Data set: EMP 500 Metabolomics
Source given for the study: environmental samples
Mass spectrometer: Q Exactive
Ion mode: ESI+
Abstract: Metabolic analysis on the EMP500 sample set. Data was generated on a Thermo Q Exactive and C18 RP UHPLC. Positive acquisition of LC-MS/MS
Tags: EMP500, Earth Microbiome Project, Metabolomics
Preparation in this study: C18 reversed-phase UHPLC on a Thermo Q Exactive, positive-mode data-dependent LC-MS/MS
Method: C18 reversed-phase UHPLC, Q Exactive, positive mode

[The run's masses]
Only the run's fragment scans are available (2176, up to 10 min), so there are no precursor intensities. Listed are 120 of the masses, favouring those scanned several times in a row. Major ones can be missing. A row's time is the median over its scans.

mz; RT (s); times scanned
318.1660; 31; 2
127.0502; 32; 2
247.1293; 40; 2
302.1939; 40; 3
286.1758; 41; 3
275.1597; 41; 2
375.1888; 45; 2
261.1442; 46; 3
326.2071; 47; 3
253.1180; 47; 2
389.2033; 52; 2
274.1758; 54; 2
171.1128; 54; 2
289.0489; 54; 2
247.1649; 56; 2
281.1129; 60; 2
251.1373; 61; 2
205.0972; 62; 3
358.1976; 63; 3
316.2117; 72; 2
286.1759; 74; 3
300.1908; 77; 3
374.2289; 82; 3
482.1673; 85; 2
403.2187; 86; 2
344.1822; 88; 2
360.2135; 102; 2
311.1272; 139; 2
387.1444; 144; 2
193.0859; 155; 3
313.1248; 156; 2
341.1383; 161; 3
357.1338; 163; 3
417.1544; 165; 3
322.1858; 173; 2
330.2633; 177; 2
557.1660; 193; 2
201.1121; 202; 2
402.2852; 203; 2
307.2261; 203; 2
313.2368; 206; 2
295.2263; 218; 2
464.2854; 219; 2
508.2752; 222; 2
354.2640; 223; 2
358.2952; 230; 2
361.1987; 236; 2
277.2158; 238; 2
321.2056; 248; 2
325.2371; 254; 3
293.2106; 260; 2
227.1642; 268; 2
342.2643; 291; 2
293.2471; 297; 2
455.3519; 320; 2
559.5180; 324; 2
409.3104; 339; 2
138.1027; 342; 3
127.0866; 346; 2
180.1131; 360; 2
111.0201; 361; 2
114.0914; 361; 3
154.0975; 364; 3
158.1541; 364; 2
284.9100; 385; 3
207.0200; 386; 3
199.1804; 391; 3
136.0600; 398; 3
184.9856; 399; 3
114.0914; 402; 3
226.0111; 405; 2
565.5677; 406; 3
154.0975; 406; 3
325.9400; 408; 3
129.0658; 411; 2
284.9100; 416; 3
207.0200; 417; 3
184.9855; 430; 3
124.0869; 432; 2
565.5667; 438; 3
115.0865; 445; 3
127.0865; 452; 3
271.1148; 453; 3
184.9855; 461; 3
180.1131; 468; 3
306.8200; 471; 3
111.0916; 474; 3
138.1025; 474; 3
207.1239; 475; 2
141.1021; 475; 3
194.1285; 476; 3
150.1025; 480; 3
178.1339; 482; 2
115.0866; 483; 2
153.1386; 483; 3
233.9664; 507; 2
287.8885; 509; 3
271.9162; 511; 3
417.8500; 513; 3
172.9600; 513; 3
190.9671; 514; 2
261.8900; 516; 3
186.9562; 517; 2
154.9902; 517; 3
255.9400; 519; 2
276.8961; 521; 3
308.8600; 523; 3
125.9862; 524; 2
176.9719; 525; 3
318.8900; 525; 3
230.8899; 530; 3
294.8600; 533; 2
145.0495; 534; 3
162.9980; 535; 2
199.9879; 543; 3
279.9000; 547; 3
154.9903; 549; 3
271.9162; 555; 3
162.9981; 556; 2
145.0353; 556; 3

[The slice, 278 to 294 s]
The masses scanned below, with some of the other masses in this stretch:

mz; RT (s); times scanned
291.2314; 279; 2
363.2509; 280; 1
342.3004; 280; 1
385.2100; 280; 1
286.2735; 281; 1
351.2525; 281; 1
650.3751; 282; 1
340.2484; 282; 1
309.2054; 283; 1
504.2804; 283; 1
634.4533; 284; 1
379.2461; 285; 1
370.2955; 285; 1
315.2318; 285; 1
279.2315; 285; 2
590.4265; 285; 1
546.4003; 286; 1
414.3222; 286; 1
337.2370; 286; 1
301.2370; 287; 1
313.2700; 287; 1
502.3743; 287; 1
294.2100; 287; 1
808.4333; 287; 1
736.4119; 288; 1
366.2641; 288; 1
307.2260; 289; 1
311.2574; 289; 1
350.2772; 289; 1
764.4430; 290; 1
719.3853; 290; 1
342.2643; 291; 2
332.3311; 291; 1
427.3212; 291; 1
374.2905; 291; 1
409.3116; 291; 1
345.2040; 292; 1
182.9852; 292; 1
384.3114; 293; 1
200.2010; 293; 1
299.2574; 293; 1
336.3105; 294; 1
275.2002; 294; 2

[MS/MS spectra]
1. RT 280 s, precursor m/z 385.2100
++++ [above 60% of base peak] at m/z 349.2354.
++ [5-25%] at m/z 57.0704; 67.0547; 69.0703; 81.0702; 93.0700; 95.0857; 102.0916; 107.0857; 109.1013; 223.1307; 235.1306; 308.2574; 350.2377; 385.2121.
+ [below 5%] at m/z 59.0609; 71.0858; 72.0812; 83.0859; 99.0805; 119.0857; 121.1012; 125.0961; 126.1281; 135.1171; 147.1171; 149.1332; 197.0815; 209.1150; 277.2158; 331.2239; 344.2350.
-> Fragments with one fitting formula: 109.1013 C8H13+, 107.0857 C8H11+, 102.0916 C5H12NO+, 95.0857 C7H11+, 93.0700 C7H9+, 81.0702 C6H9+, 69.0703 C5H9+, 67.0547 C5H7+, 57.0704 C4H9+. No formula scored well. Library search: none.

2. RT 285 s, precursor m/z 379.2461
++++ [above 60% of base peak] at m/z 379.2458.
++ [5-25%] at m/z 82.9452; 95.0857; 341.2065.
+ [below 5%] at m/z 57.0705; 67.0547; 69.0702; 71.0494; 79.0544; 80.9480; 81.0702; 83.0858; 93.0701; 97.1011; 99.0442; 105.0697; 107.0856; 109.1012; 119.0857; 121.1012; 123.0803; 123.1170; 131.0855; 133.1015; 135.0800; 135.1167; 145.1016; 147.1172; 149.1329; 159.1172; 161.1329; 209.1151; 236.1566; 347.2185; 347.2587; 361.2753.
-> Fragments with one fitting formula: 161.1329 C12H17+, 159.1172 C12H15+, 149.1329 C11H17+, 147.1172 C11H15+, 145.1016 C11H13+, 135.1167 C10H15+, 133.1015 C10H13+, 131.0855 C10H11+, 123.1170 C9H15+, 121.1012 C9H13+, 119.0857 C9H11+, 109.1012 C8H13+, 107.0856 C8H11+, 105.0697 C8H9+, 99.0442 C5H7O2+, 97.1011 C7H13+, 95.0857 C7H11+, 93.0701 C7H9+, 83.0858 C6H11+, 81.0702 C6H9+, 79.0544 C6H7+, 71.0494 C4H7O+, 69.0702 C5H9+, 67.0547 C5H7+, 57.0705 C4H9+. No formula scored well. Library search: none.

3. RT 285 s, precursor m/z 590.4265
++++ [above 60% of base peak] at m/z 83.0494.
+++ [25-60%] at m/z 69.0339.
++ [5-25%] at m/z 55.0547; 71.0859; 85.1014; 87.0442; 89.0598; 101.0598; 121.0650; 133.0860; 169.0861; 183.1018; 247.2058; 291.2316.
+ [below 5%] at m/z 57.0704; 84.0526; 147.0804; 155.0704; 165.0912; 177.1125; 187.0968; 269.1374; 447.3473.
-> Tentatively CCCCCCCCCc1ccc(OCCOCCOCCOCCOCCOCCOCCOCCO)cc1 or a related isomer (C31H56O9, [M+NH4]+).
Peak assignments: 291.2316 C19H31O2+; 247.2058 C17H27O+; 183.1018 C10H15O3+; 169.0861 C9H13O3+; 165.0912 C10H13O2+; 155.0704 C8H11O3+; 121.0650 C8H9O+; 101.0598 C5H9O2+; 87.0442 C4H7O2+; 85.1014 C6H13+; 83.0494 C5H7O+; 71.0859 C5H11+; 69.0339 C4H5O+; 57.0704 C4H9+; 55.0547 C4H7+
Structure candidates for C31H56O9 [M+NH4]+, most likely first: CCCCCCCCCc1ccc(OCCOCCOCCOCCOCCOCCOCCOCCO)cc1 18%; CCCCCCC(C)(C)c1ccc(OCCOCCOCCOCCOCCOCCOCCOCCO)cc1 5%; CCCCCCCCCc1ccccc1OCCOCCOCCOCCOCCOCCOCCOCCO 3%; other 74%

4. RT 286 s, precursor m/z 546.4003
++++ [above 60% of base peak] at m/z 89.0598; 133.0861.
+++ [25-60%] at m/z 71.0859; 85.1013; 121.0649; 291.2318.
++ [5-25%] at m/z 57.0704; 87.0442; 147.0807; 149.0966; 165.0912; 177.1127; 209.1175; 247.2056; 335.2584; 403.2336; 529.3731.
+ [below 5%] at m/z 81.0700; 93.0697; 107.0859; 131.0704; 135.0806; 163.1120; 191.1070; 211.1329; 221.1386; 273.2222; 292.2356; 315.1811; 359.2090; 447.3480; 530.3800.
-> Tentatively CCCCCCCCCc1ccc(OCCOCCOCCOCCOCCOCCOCCO)cc1 or a related isomer (C29H52O8, [M+NH4]+).
Peak assignments: 529.3731 C29H53O8+ loss of NH3; 447.3480 C28H47O4+; 403.2336 C20H35O8+ loss of C9H21N; 291.2318 C19H31O2+; 247.2056 C17H27O+; 209.1175 C12H17O3+; 165.0912 C10H13O2+; 163.1120 C11H15O+; 149.0966 C10H13O+; 147.0807 C10H11O+; 121.0649 C8H9O+; 93.0697 C7H9+; 87.0442 C4H7O2+; 85.1013 C6H13+; 71.0859 C5H11+; 57.0704 C4H9+
Structure candidates for C29H52O8 [M+NH4]+, most likely first: CCCCCCCCCc1ccc(OCCOCCOCCOCCOCCOCCOCCO)cc1 22%; CCCCCCC(C)(C)c1ccc(OCCOCCOCCOCCOCCOCCOCCO)cc1 18%; other 60%

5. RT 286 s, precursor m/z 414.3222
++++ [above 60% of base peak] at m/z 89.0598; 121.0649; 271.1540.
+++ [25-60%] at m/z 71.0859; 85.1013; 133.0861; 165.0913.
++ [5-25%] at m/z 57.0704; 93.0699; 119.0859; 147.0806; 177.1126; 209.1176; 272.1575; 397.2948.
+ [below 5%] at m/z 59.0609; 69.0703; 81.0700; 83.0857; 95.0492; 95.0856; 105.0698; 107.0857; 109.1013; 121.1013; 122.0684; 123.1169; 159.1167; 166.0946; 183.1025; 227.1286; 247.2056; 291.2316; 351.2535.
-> Tentatively nonoxynol 4, CCCCCCCCCc1ccc(OCCOCCOCCOCCO)cc1 or a related isomer (C23H40O5, [M+NH4]+).
Peak assignments: 397.2948 C23H41O5+ loss of NH3; 271.1540 C14H23O5+ loss of C9H21N; 209.1176 C12H17O3+; 165.0913 C10H13O2+; 147.0806 C10H11O+; 121.0649 C8H9O+; 119.0859 C9H11+; 95.0856 C7H11+; 93.0699 C7H9+; 85.1013 C6H13+; 71.0859 C5H11+; 57.0704 C4H9+

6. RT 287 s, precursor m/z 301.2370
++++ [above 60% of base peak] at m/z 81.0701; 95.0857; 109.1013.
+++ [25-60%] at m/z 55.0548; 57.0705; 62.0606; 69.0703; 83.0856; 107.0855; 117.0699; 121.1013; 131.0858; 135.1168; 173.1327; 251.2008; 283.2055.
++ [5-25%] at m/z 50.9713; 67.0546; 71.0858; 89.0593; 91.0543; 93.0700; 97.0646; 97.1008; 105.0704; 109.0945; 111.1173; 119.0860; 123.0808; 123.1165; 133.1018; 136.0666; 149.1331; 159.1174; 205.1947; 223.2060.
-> C17H33O4+; most likely C17H32O4 as [M+H]+. No structure assigned.
Peak assignments: 251.2008 C16H27O2+; 223.2060 C15H27O+ loss of C2H6O3; 205.1947 C15H25+; 159.1174 C12H15+; 149.1331 C11H17+; 135.1168 C10H15+; 133.1018 C10H13+; 131.0858 C10H11+; 123.1165 C9H15+ loss of C8H18O4; 123.0808 C8H11O+; 121.1013 C9H13+; 119.0860 C9H11+; 117.0699 C9H9+; 111.1173 C8H15+ loss of C9H18O4; 109.1013 C8H13+ loss of C9H20O4; 107.0855 C8H11+; 105.0704 C8H9+; 97.1008 C7H13+; 97.0646 C6H9O+; 95.0857 C7H11+; 93.0700 C7H9+; 91.0543 C7H7+; 83.0856 C6H11+; 81.0701 C6H9+; 71.0858 C5H11+; 69.0703 C5H9+; 67.0546 C5H7+; 57.0705 C4H9+; 55.0548 C4H7+

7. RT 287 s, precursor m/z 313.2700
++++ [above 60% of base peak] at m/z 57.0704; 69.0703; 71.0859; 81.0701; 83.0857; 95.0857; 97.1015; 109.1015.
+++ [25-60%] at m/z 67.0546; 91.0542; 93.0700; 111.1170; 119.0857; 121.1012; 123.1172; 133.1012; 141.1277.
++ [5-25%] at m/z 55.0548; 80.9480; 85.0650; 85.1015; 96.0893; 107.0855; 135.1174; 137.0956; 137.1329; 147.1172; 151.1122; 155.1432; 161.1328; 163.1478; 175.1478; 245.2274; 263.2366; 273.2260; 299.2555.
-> Fragments with one fitting formula: 111.1170 C8H15+, 109.1015 C8H13+, 107.0855 C8H11+, 97.1015 C7H13+, 95.0857 C7H11+, 93.0700 C7H9+, 91.0542 C7H7+, 85.1015 C6H13+, 85.0650 C5H9O+, 83.0857 C6H11+, 81.0701 C6H9+, 71.0859 C5H11+, 69.0703 C5H9+, 67.0546 C5H7+, 57.0704 C4H9+, 55.0548 C4H7+. Often a marker: 91.0542 (benzyl or tropylium); isomers are possible. No formula scored well. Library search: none.

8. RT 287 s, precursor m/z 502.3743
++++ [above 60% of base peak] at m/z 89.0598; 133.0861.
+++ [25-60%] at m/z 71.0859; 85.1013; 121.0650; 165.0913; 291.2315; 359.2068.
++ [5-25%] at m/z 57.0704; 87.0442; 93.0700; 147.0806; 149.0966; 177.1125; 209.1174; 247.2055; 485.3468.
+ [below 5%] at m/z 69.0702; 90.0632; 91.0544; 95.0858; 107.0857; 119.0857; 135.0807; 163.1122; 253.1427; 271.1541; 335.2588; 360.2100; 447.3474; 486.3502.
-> C27H52NO7+; most likely C27H48O7 as [M+NH4]+. No structure assigned. Class: Benzene and substituted derivatives.
Peak assignments: 485.3468 C27H49O7+ loss of NH3; 359.2068 C18H31O7+ loss of C9H21N; 271.1541 C14H23O5+; 247.2055 C17H27O+; 209.1174 C12H17O3+; 165.0913 C10H13O2+; 149.0966 C10H13O+; 147.0806 C10H11O+; 121.0650 C8H9O+; 93.0700 C7H9+; 87.0442 C4H7O2+; 85.1013 C6H13+; 71.0859 C5H11+; 57.0704 C4H9+
Structure candidates for C27H48O7 [M+NH4]+, most likely first: CCCCCCC(C)(C)c1ccc(OCCOCCOCCOCCOCCOCCO)cc1 21%; CCCCCCCCCc1ccc(OCCOCCOCCOCCOCCOCCO)cc1 14%; other 65%

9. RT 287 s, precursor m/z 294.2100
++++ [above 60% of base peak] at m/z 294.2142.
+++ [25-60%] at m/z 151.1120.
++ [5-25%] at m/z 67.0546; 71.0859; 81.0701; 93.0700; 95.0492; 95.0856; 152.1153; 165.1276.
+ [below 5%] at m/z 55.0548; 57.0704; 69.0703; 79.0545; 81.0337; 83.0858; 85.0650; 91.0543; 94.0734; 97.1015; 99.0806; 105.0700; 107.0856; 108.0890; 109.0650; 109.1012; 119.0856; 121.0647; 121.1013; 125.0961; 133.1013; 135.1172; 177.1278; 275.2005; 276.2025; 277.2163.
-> Fragments with one fitting formula: 93.0700 C7H9+, 91.0543 C7H7+, 85.0650 C5H9O+, 83.0858 C6H11+, 81.0701 C6H9+, 81.0337 C5H5O+, 79.0545 C6H7+, 71.0859 C5H11+, 69.0703 C5H9+, 67.0546 C5H7+, 57.0704 C4H9+, 55.0548 C4H7+. Formula candidates: C14H32NO3S+ 0.24. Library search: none.

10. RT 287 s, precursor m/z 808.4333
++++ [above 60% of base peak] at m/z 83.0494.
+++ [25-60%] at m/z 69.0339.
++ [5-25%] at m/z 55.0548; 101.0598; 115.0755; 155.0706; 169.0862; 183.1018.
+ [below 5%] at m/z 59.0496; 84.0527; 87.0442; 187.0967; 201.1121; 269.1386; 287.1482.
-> C38H66NO17+; most likely C38H62O17 as [M+NH4]+. No structure assigned.
Peak assignments: 201.1121 C10H17O4+; 187.0967 C9H15O4+; 183.1018 C10H15O3+; 169.0862 C9H13O3+; 155.0706 C8H11O3+; 115.0755 C6H11O2+; 101.0598 C5H9O2+; 83.0494 C5H7O+; 69.0339 C4H5O+; 55.0548 C4H7+

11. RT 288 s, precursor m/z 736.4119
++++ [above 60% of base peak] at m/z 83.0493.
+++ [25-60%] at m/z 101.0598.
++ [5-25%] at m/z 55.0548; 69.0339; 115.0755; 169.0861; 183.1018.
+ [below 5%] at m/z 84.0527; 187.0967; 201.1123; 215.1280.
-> Ion formula probably C35H62NO15+.
Peak assignments: 201.1123 C10H17O4+; 183.1018 C10H15O3+; 169.0861 C9H13O3+; 115.0755 C6H11O2+; 101.0598 C5H9O2+; 83.0493 C5H7O+; 69.0339 C4H5O+; 55.0548 C4H7+

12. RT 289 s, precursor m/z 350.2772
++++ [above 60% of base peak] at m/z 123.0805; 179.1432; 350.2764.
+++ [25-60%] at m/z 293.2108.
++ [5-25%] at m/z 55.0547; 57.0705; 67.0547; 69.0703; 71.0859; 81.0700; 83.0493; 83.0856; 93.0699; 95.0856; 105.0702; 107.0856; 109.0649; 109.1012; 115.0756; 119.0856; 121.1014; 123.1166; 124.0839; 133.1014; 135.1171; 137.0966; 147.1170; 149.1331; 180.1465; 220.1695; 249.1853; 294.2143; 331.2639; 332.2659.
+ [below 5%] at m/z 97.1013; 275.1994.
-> C22H37O3+; most likely C22H36O3 as [M+H]+. No structure assigned. The selected precursor is its M+1 isotope peak.

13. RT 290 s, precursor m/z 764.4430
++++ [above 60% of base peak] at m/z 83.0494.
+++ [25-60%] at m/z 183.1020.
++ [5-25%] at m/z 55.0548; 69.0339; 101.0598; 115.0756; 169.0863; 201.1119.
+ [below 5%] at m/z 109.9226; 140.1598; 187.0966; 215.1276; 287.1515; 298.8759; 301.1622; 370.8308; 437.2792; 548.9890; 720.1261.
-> Fragments with one fitting formula: 115.0756 C6H11O2+, 83.0494 C5H7O+, 69.0339 C4H5O+, 55.0548 C4H7+. No formula scored well. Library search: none.

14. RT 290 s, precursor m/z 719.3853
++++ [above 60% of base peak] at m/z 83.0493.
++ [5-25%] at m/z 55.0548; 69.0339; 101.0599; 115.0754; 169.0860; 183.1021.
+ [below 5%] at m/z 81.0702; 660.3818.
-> Fragments with one fitting formula: 101.0599 C5H9O2+, 83.0493 C5H7O+, 69.0339 C4H5O+, 55.0548 C4H7+. No formula scored well. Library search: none.

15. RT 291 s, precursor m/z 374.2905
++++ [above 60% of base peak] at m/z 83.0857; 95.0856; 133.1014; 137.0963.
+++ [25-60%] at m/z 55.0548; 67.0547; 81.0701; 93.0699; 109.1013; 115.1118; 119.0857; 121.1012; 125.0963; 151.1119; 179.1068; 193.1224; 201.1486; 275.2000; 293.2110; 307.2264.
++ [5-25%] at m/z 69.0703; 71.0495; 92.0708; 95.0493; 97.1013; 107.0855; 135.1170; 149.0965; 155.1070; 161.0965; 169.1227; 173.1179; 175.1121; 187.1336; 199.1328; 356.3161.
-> C20H40NO5+; most likely C20H36O5 as [M+NH4]+. No structure assigned.
Peak assignments: 307.2264 C19H31O3+; 293.2110 C18H29O3+; 275.2000 C18H27O2+; 201.1486 C11H21O3+ loss of C9H19NO2; 199.1328 C11H19O3+ loss of C9H21NO2; 193.1224 C12H17O2+; 187.1336 C10H19O3+ loss of C10H21NO2; 179.1068 C11H15O2+; 175.1121 C12H15O+; 173.1179 C9H17O3+; 169.1227 C10H17O2+; 161.0965 C11H13O+; 155.1070 C9H15O2+; 151.1119 C10H15O+; 149.0965 C10H13O+; 137.0963 C9H13O+; 135.1170 C10H15+; 133.1014 C10H13+; 125.0963 C8H13O+; 121.1012 C9H13+; 119.0857 C9H11+; 115.1118 C7H15O+; 109.1013 C8H13+; 107.0855 C8H11+; 97.1013 C7H13+; 95.0856 C7H11+; 95.0493 C6H7O+; 93.0699 C7H9+; 83.0857 C6H11+; 81.0701 C6H9+; 71.0495 C4H7O+; 69.0703 C5H9+; 67.0547 C5H7+; 55.0548 C4H7+

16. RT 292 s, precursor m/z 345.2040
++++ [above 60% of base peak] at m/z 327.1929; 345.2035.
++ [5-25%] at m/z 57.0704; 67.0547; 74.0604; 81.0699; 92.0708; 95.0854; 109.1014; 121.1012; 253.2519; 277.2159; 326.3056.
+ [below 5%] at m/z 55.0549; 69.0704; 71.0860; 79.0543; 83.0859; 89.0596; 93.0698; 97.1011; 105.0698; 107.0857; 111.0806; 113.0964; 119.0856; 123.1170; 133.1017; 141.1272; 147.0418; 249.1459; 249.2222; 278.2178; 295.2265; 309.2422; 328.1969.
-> C19H30NaO4+; most likely C19H30O4 as [M+Na]+. No structure assigned.
Peak assignments: 345.2035 precursor; 327.1929 C19H28NaO3+ loss of H2O; 277.2159 C18H29O2+ loss of CHNaO2; 141.1272 C9H17O+; 123.1170 C9H15+; 121.1012 C9H13+; 119.0856 C9H11+; 109.1014 C8H13+; 107.0857 C8H11+; 95.0854 C7H11+; 93.0698 C7H9+; 83.0859 C6H11+; 81.0699 C6H9+; 71.0860 C5H11+; 69.0704 C5H9+; 67.0547 C5H7+; 57.0704 C4H9+

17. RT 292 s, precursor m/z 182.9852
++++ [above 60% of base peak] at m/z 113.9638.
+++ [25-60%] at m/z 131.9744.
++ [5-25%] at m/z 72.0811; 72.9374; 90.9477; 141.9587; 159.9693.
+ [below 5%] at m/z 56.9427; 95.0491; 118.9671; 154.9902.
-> Likely inorganic or metal-containing ion.

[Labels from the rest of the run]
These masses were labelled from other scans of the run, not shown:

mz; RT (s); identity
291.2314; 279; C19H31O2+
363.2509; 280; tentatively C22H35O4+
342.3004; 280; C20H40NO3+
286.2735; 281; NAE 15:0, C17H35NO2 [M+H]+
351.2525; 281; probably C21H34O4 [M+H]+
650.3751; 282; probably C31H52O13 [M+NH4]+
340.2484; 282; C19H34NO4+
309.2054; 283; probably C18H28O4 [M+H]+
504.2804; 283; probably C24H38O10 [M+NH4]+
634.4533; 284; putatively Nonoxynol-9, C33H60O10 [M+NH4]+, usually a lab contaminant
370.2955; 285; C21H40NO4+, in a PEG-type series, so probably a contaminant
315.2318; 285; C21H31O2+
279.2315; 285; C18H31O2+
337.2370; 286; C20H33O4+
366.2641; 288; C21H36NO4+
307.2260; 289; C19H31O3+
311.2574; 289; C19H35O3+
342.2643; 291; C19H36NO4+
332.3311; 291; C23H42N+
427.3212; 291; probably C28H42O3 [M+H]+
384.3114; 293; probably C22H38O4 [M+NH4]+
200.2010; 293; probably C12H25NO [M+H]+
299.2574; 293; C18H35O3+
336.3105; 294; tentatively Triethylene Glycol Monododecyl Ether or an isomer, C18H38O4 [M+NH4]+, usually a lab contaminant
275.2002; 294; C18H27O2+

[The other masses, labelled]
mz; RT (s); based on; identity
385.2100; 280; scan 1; not assigned
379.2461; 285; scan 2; not assigned
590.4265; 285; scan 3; tentatively CCCCCCCCCc1ccc(OCCOCCOCCOCCOCCOCCOCCOCCO)cc1 or an isomer, C31H56O9 [M+NH4]+, usually a lab contaminant
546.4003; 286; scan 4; tentatively CCCCCCCCCc1ccc(OCCOCCOCCOCCOCCOCCOCCO)cc1 or an isomer, C29H52O8 [M+NH4]+, usually a lab contaminant
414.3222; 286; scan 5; tentatively nonoxynol 4 or an isomer, C23H40O5 [M+NH4]+, usually a lab contaminant
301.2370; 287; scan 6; probably C17H32O4 [M+H]+
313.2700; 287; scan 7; not assigned
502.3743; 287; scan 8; probably C27H48O7 [M+NH4]+, in a PEG-type series, so probably a contaminant
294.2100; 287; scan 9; not assigned
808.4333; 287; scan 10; probably C38H62O17 [M+NH4]+
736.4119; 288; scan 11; tentatively C35H62NO15+
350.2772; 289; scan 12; perhaps an isotope peak of C22H37O3+
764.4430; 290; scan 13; not assigned
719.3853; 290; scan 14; not assigned
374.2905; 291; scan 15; probably C20H36O5 [M+NH4]+
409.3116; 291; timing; probably [M+H-H2O]+ of the molecule that gives 427.3212 (C28H42O3)
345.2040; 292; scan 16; probably C19H30O4 [M+Na]+
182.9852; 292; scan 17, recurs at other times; probably an inorganic or metal-containing ion (perhaps background, or a peak's tail)

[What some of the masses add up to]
- At 291 s, 2 masses probably come from one molecule, C28H42O3: 427.3212 [M+H]+ and 409.3116 [M+H-H2O]+.